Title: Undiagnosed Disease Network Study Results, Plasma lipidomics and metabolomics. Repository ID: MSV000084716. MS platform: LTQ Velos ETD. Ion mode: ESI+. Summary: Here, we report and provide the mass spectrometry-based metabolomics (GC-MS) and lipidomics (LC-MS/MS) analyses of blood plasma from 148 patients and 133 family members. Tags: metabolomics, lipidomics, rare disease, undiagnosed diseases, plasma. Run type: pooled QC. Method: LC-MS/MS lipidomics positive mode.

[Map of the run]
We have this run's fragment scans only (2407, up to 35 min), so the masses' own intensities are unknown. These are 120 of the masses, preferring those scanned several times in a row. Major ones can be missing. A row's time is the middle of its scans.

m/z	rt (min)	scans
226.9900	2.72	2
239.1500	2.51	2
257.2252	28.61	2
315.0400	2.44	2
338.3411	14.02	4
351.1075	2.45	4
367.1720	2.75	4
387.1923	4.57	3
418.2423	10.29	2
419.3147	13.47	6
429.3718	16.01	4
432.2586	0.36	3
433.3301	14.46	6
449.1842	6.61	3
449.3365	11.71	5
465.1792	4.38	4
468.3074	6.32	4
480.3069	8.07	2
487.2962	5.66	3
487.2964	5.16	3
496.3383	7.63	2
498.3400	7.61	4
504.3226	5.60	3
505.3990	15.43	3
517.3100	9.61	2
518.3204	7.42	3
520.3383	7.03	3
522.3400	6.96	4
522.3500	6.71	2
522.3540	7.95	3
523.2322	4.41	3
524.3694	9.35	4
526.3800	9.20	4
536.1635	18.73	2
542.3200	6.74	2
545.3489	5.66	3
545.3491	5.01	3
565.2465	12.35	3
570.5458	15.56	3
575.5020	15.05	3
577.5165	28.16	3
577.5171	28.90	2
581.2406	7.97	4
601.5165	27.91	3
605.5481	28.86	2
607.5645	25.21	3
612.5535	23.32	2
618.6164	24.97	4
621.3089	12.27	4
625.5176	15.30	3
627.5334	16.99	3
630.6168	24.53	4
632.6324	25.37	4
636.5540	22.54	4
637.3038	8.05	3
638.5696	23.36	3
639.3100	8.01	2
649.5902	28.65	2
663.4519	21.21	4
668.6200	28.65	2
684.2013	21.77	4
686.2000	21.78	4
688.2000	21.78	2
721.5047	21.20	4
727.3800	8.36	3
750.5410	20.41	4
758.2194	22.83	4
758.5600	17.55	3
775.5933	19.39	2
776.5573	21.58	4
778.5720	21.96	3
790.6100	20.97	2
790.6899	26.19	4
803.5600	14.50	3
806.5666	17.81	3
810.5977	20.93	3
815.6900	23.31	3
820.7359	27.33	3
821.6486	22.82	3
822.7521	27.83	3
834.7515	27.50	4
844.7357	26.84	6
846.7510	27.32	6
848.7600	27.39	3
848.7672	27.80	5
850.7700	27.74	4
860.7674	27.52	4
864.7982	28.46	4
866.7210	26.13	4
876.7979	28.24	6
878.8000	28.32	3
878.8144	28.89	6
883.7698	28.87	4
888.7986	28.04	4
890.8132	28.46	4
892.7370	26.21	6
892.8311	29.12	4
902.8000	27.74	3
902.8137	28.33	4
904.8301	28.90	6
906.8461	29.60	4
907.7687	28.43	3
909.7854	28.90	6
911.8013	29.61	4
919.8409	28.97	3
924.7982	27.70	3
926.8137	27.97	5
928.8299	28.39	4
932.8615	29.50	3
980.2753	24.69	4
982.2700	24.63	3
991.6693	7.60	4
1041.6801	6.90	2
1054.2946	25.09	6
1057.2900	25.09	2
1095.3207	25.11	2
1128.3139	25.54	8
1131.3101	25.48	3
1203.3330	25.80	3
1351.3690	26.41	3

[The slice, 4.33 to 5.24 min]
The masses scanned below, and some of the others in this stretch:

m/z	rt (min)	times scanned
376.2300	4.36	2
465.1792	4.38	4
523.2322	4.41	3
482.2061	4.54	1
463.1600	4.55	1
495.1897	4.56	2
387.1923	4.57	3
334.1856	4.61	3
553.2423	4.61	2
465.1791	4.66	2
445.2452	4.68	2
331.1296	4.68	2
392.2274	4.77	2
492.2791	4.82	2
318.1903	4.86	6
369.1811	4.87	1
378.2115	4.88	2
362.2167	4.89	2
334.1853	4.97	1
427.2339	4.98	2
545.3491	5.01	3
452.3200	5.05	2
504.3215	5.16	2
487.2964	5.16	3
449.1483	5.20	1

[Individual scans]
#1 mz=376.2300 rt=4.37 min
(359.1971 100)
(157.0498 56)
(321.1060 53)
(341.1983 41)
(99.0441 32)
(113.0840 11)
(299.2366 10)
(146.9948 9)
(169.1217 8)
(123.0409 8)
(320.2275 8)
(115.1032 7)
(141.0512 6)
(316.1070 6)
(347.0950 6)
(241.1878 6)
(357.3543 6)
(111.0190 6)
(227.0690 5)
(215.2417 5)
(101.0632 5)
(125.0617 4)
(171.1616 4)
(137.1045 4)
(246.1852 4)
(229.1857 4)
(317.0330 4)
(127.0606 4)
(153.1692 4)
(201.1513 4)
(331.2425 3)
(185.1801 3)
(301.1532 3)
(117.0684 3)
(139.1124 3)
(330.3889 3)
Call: By mass alone: 111.0190 C4H3N2O2+, 99.0441 C5H7O2+. No confident formula. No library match.

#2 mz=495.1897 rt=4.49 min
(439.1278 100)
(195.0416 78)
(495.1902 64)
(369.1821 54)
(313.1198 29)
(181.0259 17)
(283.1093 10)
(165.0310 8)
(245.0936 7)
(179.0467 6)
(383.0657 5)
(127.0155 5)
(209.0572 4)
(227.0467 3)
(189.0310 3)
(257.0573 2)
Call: Losses from the precursor: C4H8 to 439.1278. Candidate ion formulas, none certain: C21H37O9P2+, score 0.62. Top candidate: [M+H]+ of C21H36O9P2. If C21H37O9P2+: fragments: 439.1278 C17H29O9P2+, 383.0657 C13H21O9P2+, 369.1821 C19H30O5P+, 313.1198 C15H22O5P+, 283.1093 C14H20O4P+, 245.0936 C11H18O4P+, 195.0416 C6H12O5P+, 181.0259 C5H10O5P+, 179.0467 C6H12O4P+, 165.0310 C5H10O4P+, 127.0155 C2H8O4P+. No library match.

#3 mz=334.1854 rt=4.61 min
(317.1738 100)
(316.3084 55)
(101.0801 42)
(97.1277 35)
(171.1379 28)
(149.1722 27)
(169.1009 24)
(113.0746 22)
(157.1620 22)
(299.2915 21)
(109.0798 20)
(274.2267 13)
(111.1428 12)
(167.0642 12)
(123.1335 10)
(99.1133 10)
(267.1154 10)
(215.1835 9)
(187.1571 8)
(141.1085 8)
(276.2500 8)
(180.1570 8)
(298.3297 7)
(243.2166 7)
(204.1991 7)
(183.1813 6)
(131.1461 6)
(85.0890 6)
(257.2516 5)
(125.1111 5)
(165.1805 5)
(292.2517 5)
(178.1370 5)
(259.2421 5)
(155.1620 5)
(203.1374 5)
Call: Ion formula C15H28NO7+; adduct and structure open. A better scan would help confirm this.

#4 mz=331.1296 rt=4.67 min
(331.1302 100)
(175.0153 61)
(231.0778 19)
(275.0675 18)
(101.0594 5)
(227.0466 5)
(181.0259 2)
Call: Best ion formula, uncertain: C15H24O6P+. (p = 0.50).
Fragment ions:
331.1302: C15H24O6P+ precursor
275.0675: C11H16O6P+ (loss of C4H8)
231.0778: C10H16O4P+ (loss of C5H8O2)
227.0466: C10H12O4P+ (loss of C5H12O2)
175.0153: C6H8O4P+ (loss of C9H16O2)
101.0594: C5H9O2+
Ranked candidates for C15H23O6P [M+H]+:
CCCCOP(=O)(OCC1(CO)COC1)Oc1ccccc1 (in silico) 0.15
none of these 0.85

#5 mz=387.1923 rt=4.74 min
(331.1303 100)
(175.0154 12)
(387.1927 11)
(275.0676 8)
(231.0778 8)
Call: Losses from the precursor: C4H8 to 331.1303. Candidate ion formulas, none certain: C19H32O6P+, score 0.55; C24H28NaO3+, score 0.09. Top candidate: [M+H]+ of C19H31O6P. If C19H32O6P+: assigned product ions: 331.1303 C15H24O6P+, 275.0676 C11H16O6P+, 231.0778 C10H16O4P+, 175.0154 C6H8O4P+. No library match.

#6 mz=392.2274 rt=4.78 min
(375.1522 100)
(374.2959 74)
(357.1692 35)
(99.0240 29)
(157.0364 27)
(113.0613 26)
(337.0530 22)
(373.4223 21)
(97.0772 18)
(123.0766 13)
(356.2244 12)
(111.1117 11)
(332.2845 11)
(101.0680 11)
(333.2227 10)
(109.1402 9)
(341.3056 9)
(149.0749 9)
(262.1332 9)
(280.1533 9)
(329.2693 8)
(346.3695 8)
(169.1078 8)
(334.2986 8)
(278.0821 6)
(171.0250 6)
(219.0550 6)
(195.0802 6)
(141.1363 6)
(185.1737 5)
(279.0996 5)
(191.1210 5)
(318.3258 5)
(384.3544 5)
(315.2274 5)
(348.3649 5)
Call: Best ion formula, uncertain: C18H34NO8+. A better scan would help confirm this.

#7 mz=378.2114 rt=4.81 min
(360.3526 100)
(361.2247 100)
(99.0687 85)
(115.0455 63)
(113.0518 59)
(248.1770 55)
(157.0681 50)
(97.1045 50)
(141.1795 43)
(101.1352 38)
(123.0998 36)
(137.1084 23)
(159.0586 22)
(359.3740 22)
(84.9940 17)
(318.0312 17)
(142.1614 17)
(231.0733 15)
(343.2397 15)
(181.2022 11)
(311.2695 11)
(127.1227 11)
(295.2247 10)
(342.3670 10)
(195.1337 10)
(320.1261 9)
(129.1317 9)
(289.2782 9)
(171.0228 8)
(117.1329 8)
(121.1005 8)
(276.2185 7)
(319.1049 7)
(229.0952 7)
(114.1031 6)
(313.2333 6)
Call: Best ion formula, uncertain: C17H32NO8+. A better scan would help confirm this. Much of the strong signal is not assigned to this ion.

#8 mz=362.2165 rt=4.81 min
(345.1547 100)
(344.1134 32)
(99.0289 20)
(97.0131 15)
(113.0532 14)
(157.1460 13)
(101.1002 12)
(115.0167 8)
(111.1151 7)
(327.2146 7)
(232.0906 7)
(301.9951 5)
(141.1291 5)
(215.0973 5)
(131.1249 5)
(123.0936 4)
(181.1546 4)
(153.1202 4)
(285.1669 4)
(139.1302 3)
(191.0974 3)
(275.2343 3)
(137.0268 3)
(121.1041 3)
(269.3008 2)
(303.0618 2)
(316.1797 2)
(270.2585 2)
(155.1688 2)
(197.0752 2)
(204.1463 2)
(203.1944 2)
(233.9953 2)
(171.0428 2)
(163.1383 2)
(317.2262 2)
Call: Ion formula C17H32NO7+; adduct and structure open. A better scan would help confirm this.

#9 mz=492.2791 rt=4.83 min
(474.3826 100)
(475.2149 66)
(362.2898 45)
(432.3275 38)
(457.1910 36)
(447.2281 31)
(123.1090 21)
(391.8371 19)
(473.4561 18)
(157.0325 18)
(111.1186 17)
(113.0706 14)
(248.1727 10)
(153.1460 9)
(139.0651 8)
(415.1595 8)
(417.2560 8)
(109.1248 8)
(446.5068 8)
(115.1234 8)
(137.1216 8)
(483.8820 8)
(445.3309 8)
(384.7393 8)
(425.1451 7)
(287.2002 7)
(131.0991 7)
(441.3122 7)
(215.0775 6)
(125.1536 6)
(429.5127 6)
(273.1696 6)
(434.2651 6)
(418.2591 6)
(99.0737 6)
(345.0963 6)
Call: Ion formula C23H42NO10+; adduct and structure open. A better scan would help confirm this.

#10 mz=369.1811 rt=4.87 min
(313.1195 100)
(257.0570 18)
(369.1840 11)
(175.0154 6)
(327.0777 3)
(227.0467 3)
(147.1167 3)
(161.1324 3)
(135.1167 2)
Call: Best ion formula, uncertain: C21H25N2O4+. A better scan would help confirm this.

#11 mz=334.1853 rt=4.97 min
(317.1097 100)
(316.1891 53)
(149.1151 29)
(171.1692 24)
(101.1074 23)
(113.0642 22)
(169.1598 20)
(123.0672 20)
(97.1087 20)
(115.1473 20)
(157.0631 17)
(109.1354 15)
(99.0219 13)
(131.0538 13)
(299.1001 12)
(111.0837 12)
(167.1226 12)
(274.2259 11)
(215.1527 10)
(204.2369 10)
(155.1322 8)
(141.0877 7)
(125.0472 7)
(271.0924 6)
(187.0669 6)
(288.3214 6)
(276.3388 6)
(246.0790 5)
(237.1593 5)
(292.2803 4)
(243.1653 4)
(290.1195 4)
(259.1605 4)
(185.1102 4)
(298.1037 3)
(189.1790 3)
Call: Ion formula C15H28NO7+; adduct and structure open. A better scan would help confirm this.

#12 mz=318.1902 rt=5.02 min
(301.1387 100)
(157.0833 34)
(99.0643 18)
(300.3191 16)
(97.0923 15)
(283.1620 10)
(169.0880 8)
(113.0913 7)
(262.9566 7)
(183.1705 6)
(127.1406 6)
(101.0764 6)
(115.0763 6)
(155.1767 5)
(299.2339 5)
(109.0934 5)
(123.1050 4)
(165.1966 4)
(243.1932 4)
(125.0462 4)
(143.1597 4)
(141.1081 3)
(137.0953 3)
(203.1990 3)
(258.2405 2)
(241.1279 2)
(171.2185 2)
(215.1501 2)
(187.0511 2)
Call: Ion formula C15H28NO6+; adduct and structure open. A better scan would help confirm this. Much of the strong signal is not assigned to this ion.

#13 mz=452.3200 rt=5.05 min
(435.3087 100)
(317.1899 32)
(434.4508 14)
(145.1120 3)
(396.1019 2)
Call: Ion formula C22H46NO8+; adduct and structure open. A better scan would help confirm this. Much of the strong signal is not assigned to this ion.

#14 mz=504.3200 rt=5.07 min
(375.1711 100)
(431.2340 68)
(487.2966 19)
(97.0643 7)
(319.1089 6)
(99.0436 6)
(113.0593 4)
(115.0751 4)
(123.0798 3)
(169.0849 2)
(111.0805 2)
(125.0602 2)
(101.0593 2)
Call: Best ion formula, uncertain: C29H47NO4P+. A better scan would help confirm this. (p = 0.53).
Fragment ions:
487.2966: C29H44O4P+ (loss of NH3)
431.2340: C25H36O4P+ (loss of C4H11N)
375.1711: C21H28O4P+ (loss of C8H19N)
319.1089: C17H20O4P+ (loss of C12H27N)
97.0643: C6H9O+
Ranked candidates for C29H43O4P [M+NH4]+:
CC(C)(C)c1cc2c(c(C(C)(C)C)c1)OP(=O)(O)Oc1c(cc(C(C)(C)C)cc1C(C)(C)C)C2 0.27
none of these 0.73

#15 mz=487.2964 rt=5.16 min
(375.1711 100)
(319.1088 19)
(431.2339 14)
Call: Tentatively CC(C)(C)c1cc2c(c(C(C)(C)C)c1)OP(=O)(O)Oc1c(cc(C(C)(C)C)cc1C(C)(C)C)C2 (C29H43O4P, [M+H]+). (p = 0.54). Class: Organic phosphoric acids and derivatives.
Fragment ions:
431.2339: C25H36O4P+ (loss of C4H8)
375.1711: C21H28O4P+ (loss of C8H16)
319.1088: C17H20O4P+ (loss of C12H24)
Ranked candidates for C29H43O4P [M+H]+:
CC(C)(C)c1cc2c(c(C(C)(C)C)c1)OP(=O)(O)Oc1c(cc(C(C)(C)C)cc1C(C)(C)C)C2 0.54
CC(C)(C)c1ccc2c(C(C)(C)C)c1Cc1c(C(C)(C)C)ccc(c1C(C)(C)C)OP(=O)(O)O2 0.04
COP1(=O)Oc2c(cc(C(C)(C)C)cc2C(C)(C)C)-c2cc(C(C)(C)C)cc(C(C)(C)C)c2O1 0.04
CC(C)(C)c1cc2c(c(C(C)(C)C)c1)Cc1c(cc(C(C)(C)C)cc1C(C)(C)C)OP(=O)(O)O2 0.04
none of these 0.34

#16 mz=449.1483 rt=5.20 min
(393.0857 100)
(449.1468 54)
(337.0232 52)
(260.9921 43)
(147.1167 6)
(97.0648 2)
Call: Losses from the precursor: C4H8 to 393.0857. By mass alone: 147.1167 C11H15+. Candidate ion formulas, none certain: C20H25N4O6S+, score 0.28; C19H31O8P2+, score 0.28. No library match.

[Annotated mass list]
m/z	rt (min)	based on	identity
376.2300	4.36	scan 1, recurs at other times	unknown (perhaps background, or a peak's tail)
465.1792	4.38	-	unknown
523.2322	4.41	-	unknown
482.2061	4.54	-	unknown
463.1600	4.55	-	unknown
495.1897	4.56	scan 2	unknown
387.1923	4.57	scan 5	unknown
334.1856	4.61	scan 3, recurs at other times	probably C15H28NO7+ (perhaps background, or a peak's tail)
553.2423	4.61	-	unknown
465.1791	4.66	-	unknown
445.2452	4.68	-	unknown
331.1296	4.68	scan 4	tentatively C15H24O6P+
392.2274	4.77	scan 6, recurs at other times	tentatively C18H34NO8+ (perhaps background, or a peak's tail)
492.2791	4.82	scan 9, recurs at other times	probably C23H42NO10+ (perhaps background, or a peak's tail)
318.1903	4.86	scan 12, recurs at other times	probably C15H28NO6+ (the spectrum may be mixed) (perhaps background, or a peak's tail)
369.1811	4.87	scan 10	tentatively C21H25N2O4+
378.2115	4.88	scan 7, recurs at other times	tentatively C17H32NO8+ (the spectrum may be mixed) (perhaps background, or a peak's tail)
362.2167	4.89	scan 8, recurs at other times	probably C17H32NO7+ (perhaps background, or a peak's tail)
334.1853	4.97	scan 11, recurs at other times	probably C15H28NO7+ (perhaps background, or a peak's tail)
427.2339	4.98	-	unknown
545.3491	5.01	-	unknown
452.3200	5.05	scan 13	probably C22H46NO8+ (the spectrum may be mixed)
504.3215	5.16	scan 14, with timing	probably [M+NH4]+ of the molecule that gives 487.2964 (C29H43O4P), usually a lab contaminant
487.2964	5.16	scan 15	tentatively CC(C)(C)c1cc2c(c(C(C)(C)C)c1)OP(=O)(O)Oc1c(cc(C(C)(C)C)cc1C(C)(C)C)C2, C29H43O4P [M+H]+, usually a lab contaminant
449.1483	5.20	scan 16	unknown

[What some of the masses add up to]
- At 5.16 min, 2 masses probably come from one molecule, tentatively CC(C)(C)c1cc2c(c(C(C)(C)C)c1)OP(=O)(O)Oc1c(cc(C(C)(C)C)cc1C(C)(C)C)C2 (C29H43O4P), usually a lab contaminant: 487.2964 [M+H]+ and 504.3215 [M+NH4]+.